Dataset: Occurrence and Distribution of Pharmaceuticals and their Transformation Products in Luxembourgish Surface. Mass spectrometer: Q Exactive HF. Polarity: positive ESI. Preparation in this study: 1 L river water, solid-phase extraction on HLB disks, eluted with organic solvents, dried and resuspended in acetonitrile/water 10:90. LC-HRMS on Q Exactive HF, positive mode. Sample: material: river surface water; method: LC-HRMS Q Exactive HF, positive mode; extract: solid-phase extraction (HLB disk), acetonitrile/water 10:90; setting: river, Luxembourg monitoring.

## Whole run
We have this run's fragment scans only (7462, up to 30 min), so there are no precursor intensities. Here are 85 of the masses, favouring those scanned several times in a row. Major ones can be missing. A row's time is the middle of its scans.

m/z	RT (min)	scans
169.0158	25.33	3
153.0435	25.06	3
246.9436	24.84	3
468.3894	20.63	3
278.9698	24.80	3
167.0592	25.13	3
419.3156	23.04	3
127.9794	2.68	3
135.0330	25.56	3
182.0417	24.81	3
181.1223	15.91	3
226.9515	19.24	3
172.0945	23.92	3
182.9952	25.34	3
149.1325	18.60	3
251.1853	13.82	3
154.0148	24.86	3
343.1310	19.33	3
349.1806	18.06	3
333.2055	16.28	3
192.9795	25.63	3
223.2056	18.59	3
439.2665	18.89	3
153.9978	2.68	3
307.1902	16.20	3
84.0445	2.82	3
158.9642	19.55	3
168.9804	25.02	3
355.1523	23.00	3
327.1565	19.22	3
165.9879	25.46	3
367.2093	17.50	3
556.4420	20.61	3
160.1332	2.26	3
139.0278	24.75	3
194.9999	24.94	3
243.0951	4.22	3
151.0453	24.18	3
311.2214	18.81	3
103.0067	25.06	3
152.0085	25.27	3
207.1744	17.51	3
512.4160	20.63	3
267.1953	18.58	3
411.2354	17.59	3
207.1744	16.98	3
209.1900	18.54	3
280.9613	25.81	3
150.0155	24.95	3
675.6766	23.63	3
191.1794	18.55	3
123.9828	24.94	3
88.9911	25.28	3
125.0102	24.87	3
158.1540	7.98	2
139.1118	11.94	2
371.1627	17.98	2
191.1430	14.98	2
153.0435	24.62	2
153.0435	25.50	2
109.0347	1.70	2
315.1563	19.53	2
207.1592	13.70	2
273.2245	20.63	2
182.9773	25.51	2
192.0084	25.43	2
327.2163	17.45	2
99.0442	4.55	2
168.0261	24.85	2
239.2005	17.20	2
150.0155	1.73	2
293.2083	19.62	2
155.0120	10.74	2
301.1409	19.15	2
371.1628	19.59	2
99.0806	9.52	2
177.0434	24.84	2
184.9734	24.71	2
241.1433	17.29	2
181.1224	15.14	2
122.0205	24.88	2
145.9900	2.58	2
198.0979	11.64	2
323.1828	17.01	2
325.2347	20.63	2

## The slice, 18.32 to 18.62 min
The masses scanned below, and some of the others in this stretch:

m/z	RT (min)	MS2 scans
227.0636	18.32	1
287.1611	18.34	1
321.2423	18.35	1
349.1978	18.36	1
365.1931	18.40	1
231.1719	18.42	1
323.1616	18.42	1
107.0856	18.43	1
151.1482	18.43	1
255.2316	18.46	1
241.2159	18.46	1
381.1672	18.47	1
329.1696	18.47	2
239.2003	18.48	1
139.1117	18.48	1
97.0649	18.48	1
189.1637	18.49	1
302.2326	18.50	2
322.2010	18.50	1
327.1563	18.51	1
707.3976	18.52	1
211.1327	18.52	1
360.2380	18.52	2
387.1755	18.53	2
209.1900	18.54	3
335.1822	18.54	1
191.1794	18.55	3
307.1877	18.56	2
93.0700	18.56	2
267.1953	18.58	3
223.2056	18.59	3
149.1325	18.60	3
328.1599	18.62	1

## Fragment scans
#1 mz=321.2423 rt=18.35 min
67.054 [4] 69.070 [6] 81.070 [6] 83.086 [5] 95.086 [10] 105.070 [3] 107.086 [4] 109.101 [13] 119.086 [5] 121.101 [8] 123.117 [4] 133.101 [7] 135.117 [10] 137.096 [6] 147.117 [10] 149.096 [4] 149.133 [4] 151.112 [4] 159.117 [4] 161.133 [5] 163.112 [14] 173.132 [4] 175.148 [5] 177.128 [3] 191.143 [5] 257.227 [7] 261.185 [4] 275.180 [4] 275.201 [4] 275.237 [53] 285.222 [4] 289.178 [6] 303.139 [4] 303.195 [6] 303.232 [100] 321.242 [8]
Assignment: Tentatively 12,15-Epoxy-13,14-dimethyloctadeca-12,14,16-trienoic acid, CC=Cc1oc(CCCCCCCCCCC(=O)O)c(C)c1C or a related isomer (C20H32O3, [M+H]+). Confidence 0.56.
Fragment ions:
- 69.070 C5H9+
- 81.070 C6H9+
- 83.086 C6H11+
- 95.086 C7H11+
- 109.101 C8H13+
- 119.086 C9H11+
- 121.101 C9H13+
- 133.101 C10H13+ (loss of C10H20O3)
- 135.117 C10H15+ (loss of C10H18O3)
- 137.096 C9H13O+ (loss of C11H20O2)
- 147.117 C11H15+ (loss of C9H18O3)
- 151.112 C10H15O+ (loss of C10H18O2)
- 159.117 C12H15+ (loss of C8H18O3)
- 161.133 C12H17+ (loss of C8H16O3)
- 163.112 C11H15O+ (loss of C9H18O2)
- 175.148 C13H19+ (loss of C7H14O3)
- 191.143 C13H19O+ (loss of C7H14O2)
- 257.227 C19H29+ (loss of CH2O2 + H2O)
- 275.237 C19H31O+ (loss of CH2O2)
- 285.222 C20H29O+ (loss of 2 H2O)
- 303.232 C20H31O2+ (loss of H2O)
- 321.242 precursor

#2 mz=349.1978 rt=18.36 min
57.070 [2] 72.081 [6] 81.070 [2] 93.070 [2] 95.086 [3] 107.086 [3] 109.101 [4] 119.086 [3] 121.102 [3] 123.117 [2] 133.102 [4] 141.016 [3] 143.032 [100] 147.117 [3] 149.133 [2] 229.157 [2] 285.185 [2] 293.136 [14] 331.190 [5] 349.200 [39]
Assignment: Best ion formula, uncertain: C18H30NaO5+. This spectrum alone may not be enough to confirm it. Confidence 0.57.
Fragment ions:
- 109.101 C8H13+
- 143.032 C4H8NaO4+
- 293.136 C14H22NaO5+ (loss of C4H8)
- 349.200 precursor

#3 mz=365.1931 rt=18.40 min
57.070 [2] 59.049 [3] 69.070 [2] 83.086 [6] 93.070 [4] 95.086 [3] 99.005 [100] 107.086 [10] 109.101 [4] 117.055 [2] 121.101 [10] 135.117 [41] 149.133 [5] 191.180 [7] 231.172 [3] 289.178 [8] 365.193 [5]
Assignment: C18H30NaO6+; most likely C18H30O6 as [M+Na]+. No structure assigned. Confidence 0.97.
Fragment ions:
- 83.086 C6H11+
- 93.070 C7H9+
- 99.005 C2H4NaO3+
- 107.086 C8H11+
- 121.101 C9H13+
- 135.117 C10H15+
- 149.133 C11H17+
- 191.180 C14H23+ (loss of C4H7NaO6)
- 289.178 C16H26NaO3+ (loss of C2H4O3)
- 365.193 precursor

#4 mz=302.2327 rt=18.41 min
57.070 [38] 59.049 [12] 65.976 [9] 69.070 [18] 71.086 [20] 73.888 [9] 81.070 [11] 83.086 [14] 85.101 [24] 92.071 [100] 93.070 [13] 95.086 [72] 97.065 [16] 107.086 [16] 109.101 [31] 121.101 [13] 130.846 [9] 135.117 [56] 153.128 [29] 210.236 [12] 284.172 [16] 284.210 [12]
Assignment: Ion formula C16H32NO4+; adduct and structure open. Confidence 1.00.
Fragment ions:
- 57.070 C4H9+
- 59.049 C3H7O+
- 69.070 C5H9+
- 71.086 C5H11+
- 81.070 C6H9+
- 83.086 C6H11+
- 85.101 C6H13+
- 92.071 C3H10NO2+
- 93.070 C7H9+
- 95.086 C7H11+
- 97.065 C6H9O+
- 107.086 C8H11+
- 109.101 C8H13+ (loss of C8H19NO4)
- 121.101 C9H13+
- 135.117 C10H15+
- 153.128 C10H17O+ (loss of C6H15NO3)

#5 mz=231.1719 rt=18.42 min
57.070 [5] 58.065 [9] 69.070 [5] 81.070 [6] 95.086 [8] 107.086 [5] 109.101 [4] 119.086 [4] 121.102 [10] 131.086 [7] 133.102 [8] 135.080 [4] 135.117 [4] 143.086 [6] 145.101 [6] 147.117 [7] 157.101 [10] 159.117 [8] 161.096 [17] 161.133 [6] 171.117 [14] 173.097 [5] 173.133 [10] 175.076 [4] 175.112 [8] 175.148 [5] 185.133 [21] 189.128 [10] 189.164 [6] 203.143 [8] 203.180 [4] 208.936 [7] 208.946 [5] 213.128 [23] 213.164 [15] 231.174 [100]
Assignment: Ion formula C14H24NaO+; adduct and structure open. Another ion of the same compound would help confirm this.

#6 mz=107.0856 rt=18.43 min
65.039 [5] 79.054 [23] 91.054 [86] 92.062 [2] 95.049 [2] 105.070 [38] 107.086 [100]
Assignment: Ion formula C8H11+; adduct and structure open. Confidence 1.00.
Fragment ions:
- 65.039 C5H5+ (loss of C3H6)
- 79.054 C6H7+ (loss of C2H4)
- 91.054 C7H7+ (loss of CH4)
- 107.086 precursor

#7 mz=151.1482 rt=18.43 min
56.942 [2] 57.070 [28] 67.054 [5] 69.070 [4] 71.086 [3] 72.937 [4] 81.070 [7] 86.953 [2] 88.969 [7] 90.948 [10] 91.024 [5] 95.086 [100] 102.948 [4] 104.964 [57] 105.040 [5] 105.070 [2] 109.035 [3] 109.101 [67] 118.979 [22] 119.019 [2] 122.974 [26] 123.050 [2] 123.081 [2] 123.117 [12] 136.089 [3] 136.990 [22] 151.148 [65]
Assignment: Ion formula C11H19+; adduct and structure open. Possibly formed in the source. Confidence 0.97.
Fragment ions:
- 57.070 C4H9+ (loss of C7H10)
- 67.054 C5H7+ (loss of C6H12)
- 81.070 C6H9+ (loss of C5H10)
- 95.086 C7H11+ (loss of C4H8)
- 109.101 C8H13+ (loss of C3H6)
- 123.117 C9H15+ (loss of C2H4)
- 151.148 precursor

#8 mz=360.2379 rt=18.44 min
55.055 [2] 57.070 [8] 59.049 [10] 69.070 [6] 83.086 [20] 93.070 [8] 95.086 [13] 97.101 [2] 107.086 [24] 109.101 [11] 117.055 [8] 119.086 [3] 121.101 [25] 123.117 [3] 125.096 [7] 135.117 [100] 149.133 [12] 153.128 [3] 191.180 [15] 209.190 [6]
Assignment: C18H34NO6+; most likely C18H30O6 as [M+NH4]+. No structure assigned. Another ion of the same compound would help confirm this. Confidence 0.90.
Fragment ions:
- 57.070 C4H9+
- 59.049 C3H7O+
- 69.070 C5H9+
- 83.086 C6H11+
- 93.070 C7H9+
- 95.086 C7H11+
- 107.086 C8H11+
- 109.101 C8H13+
- 117.055 C5H9O3+
- 121.101 C9H13+
- 125.096 C8H13O+
- 135.117 C10H15+
- 149.133 C11H17+
- 191.180 C14H23+ (loss of C4H11NO6)
- 209.190 C14H25O+ (loss of C4H9NO5)

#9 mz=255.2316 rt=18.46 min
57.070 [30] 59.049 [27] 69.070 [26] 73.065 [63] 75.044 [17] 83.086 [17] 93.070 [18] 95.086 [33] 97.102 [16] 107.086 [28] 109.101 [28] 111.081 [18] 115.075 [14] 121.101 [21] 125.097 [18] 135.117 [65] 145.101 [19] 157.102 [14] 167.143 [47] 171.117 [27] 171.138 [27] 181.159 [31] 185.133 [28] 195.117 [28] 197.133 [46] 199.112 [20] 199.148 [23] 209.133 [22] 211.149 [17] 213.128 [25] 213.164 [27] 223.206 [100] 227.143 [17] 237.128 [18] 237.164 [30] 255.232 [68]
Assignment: Best ion formula, uncertain: C16H31O2+. Confidence 0.63.
Fragment ions:
- 57.070 C4H9+ (loss of C12H22O2)
- 59.049 C3H7O+ (loss of C13H24O)
- 69.070 C5H9+ (loss of C11H22O2)
- 73.065 C4H9O+ (loss of C12H22O)
- 75.044 C3H7O2+ (loss of C13H24)
- 83.086 C6H11+ (loss of C10H20O2)
- 93.070 C7H9+
- 95.086 C7H11+ (loss of C9H20O2)
- 97.102 C7H13+ (loss of C9H18O2)
- 107.086 C8H11+
- 109.101 C8H13+ (loss of C8H18O2)
- 111.081 C7H11O+ (loss of C9H20O)
- 115.075 C6H11O2+ (loss of C10H20)
- 121.101 C9H13+
- 125.097 C8H13O+ (loss of C8H18O)
- 135.117 C10H15+
- 167.143 C11H19O+ (loss of C5H12O)
- 171.138 C10H19O2+ (loss of C6H12)
- 181.159 C12H21O+ (loss of C4H10O)
- 223.206 C15H27O+ (loss of CH4O)
- 255.232 precursor

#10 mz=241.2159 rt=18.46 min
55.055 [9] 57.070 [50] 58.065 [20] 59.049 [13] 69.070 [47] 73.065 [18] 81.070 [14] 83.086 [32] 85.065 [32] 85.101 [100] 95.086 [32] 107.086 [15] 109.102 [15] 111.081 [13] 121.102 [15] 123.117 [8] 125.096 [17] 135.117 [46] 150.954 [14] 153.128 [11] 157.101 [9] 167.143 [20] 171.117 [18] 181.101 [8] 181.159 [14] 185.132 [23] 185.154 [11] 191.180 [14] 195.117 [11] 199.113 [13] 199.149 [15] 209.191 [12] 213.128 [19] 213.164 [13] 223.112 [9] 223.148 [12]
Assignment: C15H29O2+; most likely C15H28O2 as [M+H]+. No structure assigned. Confidence 0.86.
Fragment ions:
- 55.055 C4H7+ (loss of C11H22O2)
- 57.070 C4H9+ (loss of C11H20O2)
- 59.049 C3H7O+ (loss of C12H22O)
- 69.070 C5H9+ (loss of C10H20O2)
- 73.065 C4H9O+ (loss of C11H20O)
- 81.070 C6H9+ (loss of C9H20O2)
- 83.086 C6H11+ (loss of C9H18O2)
- 85.065 C5H9O+ (loss of C10H20O)
- 85.101 C6H13+ (loss of C9H16O2)
- 95.086 C7H11+ (loss of C8H18O2)
- 107.086 C8H11+
- 109.102 C8H13+ (loss of C7H16O2)
- 111.081 C7H11O+ (loss of C8H18O)
- 121.102 C9H13+
- 123.117 C9H15+ (loss of C6H14O2)
- 125.096 C8H13O+ (loss of C7H16O)
- 153.128 C10H17O+ (loss of C5H12O)
- 167.143 C11H19O+ (loss of C4H10O)
- 181.159 C12H21O+ (loss of C3H8O)
- 185.154 C11H21O2+ (loss of C4H8)
- 191.180 C14H23+
- 209.191 C14H25O+ (loss of CH4O)

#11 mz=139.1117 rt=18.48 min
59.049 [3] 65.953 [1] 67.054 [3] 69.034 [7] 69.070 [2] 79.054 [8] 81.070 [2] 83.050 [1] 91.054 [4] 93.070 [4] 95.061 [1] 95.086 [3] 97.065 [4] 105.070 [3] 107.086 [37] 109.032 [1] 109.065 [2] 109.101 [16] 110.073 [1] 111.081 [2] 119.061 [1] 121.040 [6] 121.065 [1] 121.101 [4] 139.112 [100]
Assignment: Ion formula C9H15O+; adduct and structure open. Confidence 1.00.
Fragment ions:
- 59.049 C3H7O+ (loss of C6H8)
- 67.054 C5H7+ (loss of C4H8O)
- 69.034 C4H5O+ (loss of C5H10)
- 69.070 C5H9+ (loss of C4H6O)
- 79.054 C6H7+ (loss of C3H8O)
- 81.070 C6H9+ (loss of C3H6O)
- 91.054 C7H7+
- 93.070 C7H9+ (loss of C2H6O)
- 95.086 C7H11+ (loss of C2H4O)
- 97.065 C6H9O+ (loss of C3H6)
- 105.070 C8H9+
- 107.086 C8H11+ (loss of CH4O)
- 109.065 C7H9O+ (loss of C2H6)
- 109.101 C8H13+ (loss of CH2O)
- 111.081 C7H11O+ (loss of C2H4)
- 121.101 C9H13+ (loss of H2O)
- 139.112 precursor

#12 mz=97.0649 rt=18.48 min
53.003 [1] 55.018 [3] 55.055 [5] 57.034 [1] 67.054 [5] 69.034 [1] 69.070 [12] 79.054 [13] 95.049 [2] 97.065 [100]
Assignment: C6H9O+; most likely C6H8O as [M+H]+. No structure assigned. Confidence 0.74.
Fragment ions:
- 53.003 C3HO+ (loss of C3H8)
- 55.018 C3H3O+ (loss of C3H6)
- 55.055 C4H7+ (loss of C2H2O)
- 57.034 C3H5O+ (loss of C3H4)
- 67.054 C5H7+ (loss of CH2O)
- 69.034 C4H5O+ (loss of C2H4)
- 69.070 C5H9+ (loss of CO)
- 79.054 C6H7+ (loss of H2O)
- 97.065 precursor
Candidates for C6H8O [M+H]+, with the chance of each:
- 2-cyclohexen-1-one, O=C1C=CCCC1: 0.13
- not listed: 0.87

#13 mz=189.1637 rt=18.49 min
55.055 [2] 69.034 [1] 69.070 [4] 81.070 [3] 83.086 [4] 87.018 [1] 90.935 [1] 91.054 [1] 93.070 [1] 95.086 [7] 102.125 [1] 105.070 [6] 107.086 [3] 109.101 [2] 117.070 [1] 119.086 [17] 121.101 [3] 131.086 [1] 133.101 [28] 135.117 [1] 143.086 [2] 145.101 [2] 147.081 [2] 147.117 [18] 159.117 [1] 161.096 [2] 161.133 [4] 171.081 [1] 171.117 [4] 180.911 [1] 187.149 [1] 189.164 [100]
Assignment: Ion formula C14H21+; adduct and structure open. Confidence 1.00.
Fragment ions:
- 55.055 C4H7+ (loss of C10H14)
- 69.070 C5H9+ (loss of C9H12)
- 81.070 C6H9+ (loss of C8H12)
- 83.086 C6H11+ (loss of C8H10)
- 91.054 C7H7+ (loss of C7H14)
- 93.070 C7H9+ (loss of C7H12)
- 95.086 C7H11+ (loss of C7H10)
- 105.070 C8H9+ (loss of C6H12)
- 107.086 C8H11+ (loss of C6H10)
- 109.101 C8H13+ (loss of C6H8)
- 119.086 C9H11+ (loss of C5H10)
- 121.101 C9H13+ (loss of C5H8)
- 131.086 C10H11+ (loss of C4H10)
- 133.101 C10H13+ (loss of C4H8)
- 145.101 C11H13+ (loss of C3H8)
- 147.117 C11H15+ (loss of C3H6)
- 161.133 C12H17+ (loss of C2H4)
- 189.164 precursor

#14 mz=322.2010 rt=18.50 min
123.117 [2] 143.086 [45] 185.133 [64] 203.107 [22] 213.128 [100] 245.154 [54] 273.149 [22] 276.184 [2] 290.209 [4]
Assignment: C18H28NO4+; most likely C18H24O4 as [M+NH4]+. No structure assigned. Confidence 0.99.
Fragment ions:
- 143.086 C11H11+ (loss of C7H17NO4)
- 185.133 C14H17+ (loss of C4H11NO4)
- 203.107 C13H15O2+ (loss of C5H13NO2)
- 213.128 C15H17O+
- 245.154 C16H21O2+ (loss of C2H7NO2)
- 273.149 C17H21O3+

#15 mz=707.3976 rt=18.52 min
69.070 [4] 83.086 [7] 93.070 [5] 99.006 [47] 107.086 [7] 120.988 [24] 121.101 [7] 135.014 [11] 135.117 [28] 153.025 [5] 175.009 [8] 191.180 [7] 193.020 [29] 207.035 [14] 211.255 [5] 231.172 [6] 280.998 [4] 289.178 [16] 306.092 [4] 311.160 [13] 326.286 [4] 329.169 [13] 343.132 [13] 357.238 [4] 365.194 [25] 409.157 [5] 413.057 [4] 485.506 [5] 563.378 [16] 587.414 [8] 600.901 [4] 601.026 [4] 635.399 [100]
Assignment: Elutes with scan 8, and together they fit one molecule, C18H30O6, as [M+NH4]+ there and [2M+Na]+ here. Going by this scan only: Best ion formula, uncertain: C33H64KO13+. Another ion of the same compound would help confirm this.

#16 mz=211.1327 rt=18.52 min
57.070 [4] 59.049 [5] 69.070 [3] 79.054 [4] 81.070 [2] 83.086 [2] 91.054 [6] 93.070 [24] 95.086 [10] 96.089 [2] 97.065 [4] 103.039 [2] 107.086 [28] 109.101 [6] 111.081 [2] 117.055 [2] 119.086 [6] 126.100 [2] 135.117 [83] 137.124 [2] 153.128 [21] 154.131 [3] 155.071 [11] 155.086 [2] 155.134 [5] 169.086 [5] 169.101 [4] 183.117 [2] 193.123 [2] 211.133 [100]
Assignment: Ion formula C12H19O3+; adduct and structure open. Confidence 0.98.
Fragment ions:
- 57.070 C4H9+ (loss of C8H10O3)
- 59.049 C3H7O+ (loss of C9H12O2)
- 79.054 C6H7+ (loss of C6H12O3)
- 91.054 C7H7+ (loss of C5H12O3)
- 93.070 C7H9+ (loss of C5H10O3)
- 95.086 C7H11+ (loss of C5H8O3)
- 97.065 C6H9O+ (loss of C6H10O2)
- 107.086 C8H11+ (loss of C4H8O3)
- 109.101 C8H13+ (loss of C4H6O3)
- 119.086 C9H11+ (loss of C3H8O3)
- 135.117 C10H15+ (loss of C2H4O3)
- 153.128 C10H17O+ (loss of C2H2O2)
- 155.071 C8H11O3+ (loss of C4H8)
- 169.086 C9H13O3+ (loss of C3H6)
- 211.133 precursor

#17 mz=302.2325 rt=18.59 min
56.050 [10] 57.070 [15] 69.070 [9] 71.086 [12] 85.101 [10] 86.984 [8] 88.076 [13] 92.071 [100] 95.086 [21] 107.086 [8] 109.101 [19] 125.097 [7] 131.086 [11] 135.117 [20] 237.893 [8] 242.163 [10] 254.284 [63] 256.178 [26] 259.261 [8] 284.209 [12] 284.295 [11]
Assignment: Ion formula C16H32NO4+; adduct and structure open. Confidence 0.94.
Fragment ions:
- 56.050 C3H6N+
- 57.070 C4H9+
- 69.070 C5H9+
- 71.086 C5H11+
- 85.101 C6H13+
- 88.076 C4H10NO+
- 92.071 C3H10NO2+
- 95.086 C7H11+
- 107.086 C8H11+
- 109.101 C8H13+ (loss of C8H19NO4)
- 125.097 C8H13O+ (loss of C8H19NO3)
- 131.086 C10H11+
- 135.117 C10H15+

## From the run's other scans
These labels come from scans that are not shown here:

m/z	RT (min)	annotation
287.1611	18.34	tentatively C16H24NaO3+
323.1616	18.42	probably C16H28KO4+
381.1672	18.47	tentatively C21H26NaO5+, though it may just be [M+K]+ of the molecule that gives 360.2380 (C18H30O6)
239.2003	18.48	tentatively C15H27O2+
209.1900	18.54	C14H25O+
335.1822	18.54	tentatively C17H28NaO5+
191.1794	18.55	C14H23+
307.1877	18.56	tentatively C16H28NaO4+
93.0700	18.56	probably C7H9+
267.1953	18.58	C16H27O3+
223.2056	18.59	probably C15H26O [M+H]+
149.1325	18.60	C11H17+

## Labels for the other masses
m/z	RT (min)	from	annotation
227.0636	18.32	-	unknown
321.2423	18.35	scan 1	tentatively 12,15-Epoxy-13,14-dimethyloctadeca-12,14,16-trienoic acid or an isomer, C20H32O3 [M+H]+
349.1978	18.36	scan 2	tentatively C18H30NaO5+
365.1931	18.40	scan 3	probably C18H30O6 [M+Na]+, in a PEG-type series, so probably a contaminant
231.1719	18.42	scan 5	probably C14H24NaO+
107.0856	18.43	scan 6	C8H11+
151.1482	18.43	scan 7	probably C11H19+
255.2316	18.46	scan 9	tentatively C16H31O2+
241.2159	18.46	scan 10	probably C15H28O2 [M+H]+
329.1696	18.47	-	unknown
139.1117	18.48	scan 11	C9H15O+
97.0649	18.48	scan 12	probably C6H8O [M+H]+
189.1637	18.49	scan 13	C14H21+
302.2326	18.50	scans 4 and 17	C16H32NO4+, in a PEG-type series, so probably a contaminant
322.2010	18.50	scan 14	probably C18H24O4 [M+NH4]+
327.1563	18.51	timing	probably [M+Na]+ of the molecule that gives 322.2010 (C18H24O4)
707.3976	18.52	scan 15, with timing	tentatively C33H64KO13+, though it may just be [2M+Na]+ of the molecule that gives 360.2380 (C18H30O6)
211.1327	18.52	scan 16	C12H19O3+
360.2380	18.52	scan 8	probably C18H30O6 [M+NH4]+, in a PEG-type series, so probably a contaminant
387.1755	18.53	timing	probably [M+2Na-H]+ of the molecule that gives 360.2380 (C18H30O6), in a PEG-type series, so probably a contaminant
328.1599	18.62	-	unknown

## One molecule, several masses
- At 18.50 min, 2 masses probably come from one molecule, C18H24O4: 322.2010 [M+NH4]+ and 327.1563 [M+Na]+.
- At 18.52 min, 2 masses probably come from one molecule, C18H30O6, in a PEG-type series, so probably a contaminant: 360.2380 [M+NH4]+ and 387.1755 [M+2Na-H]+.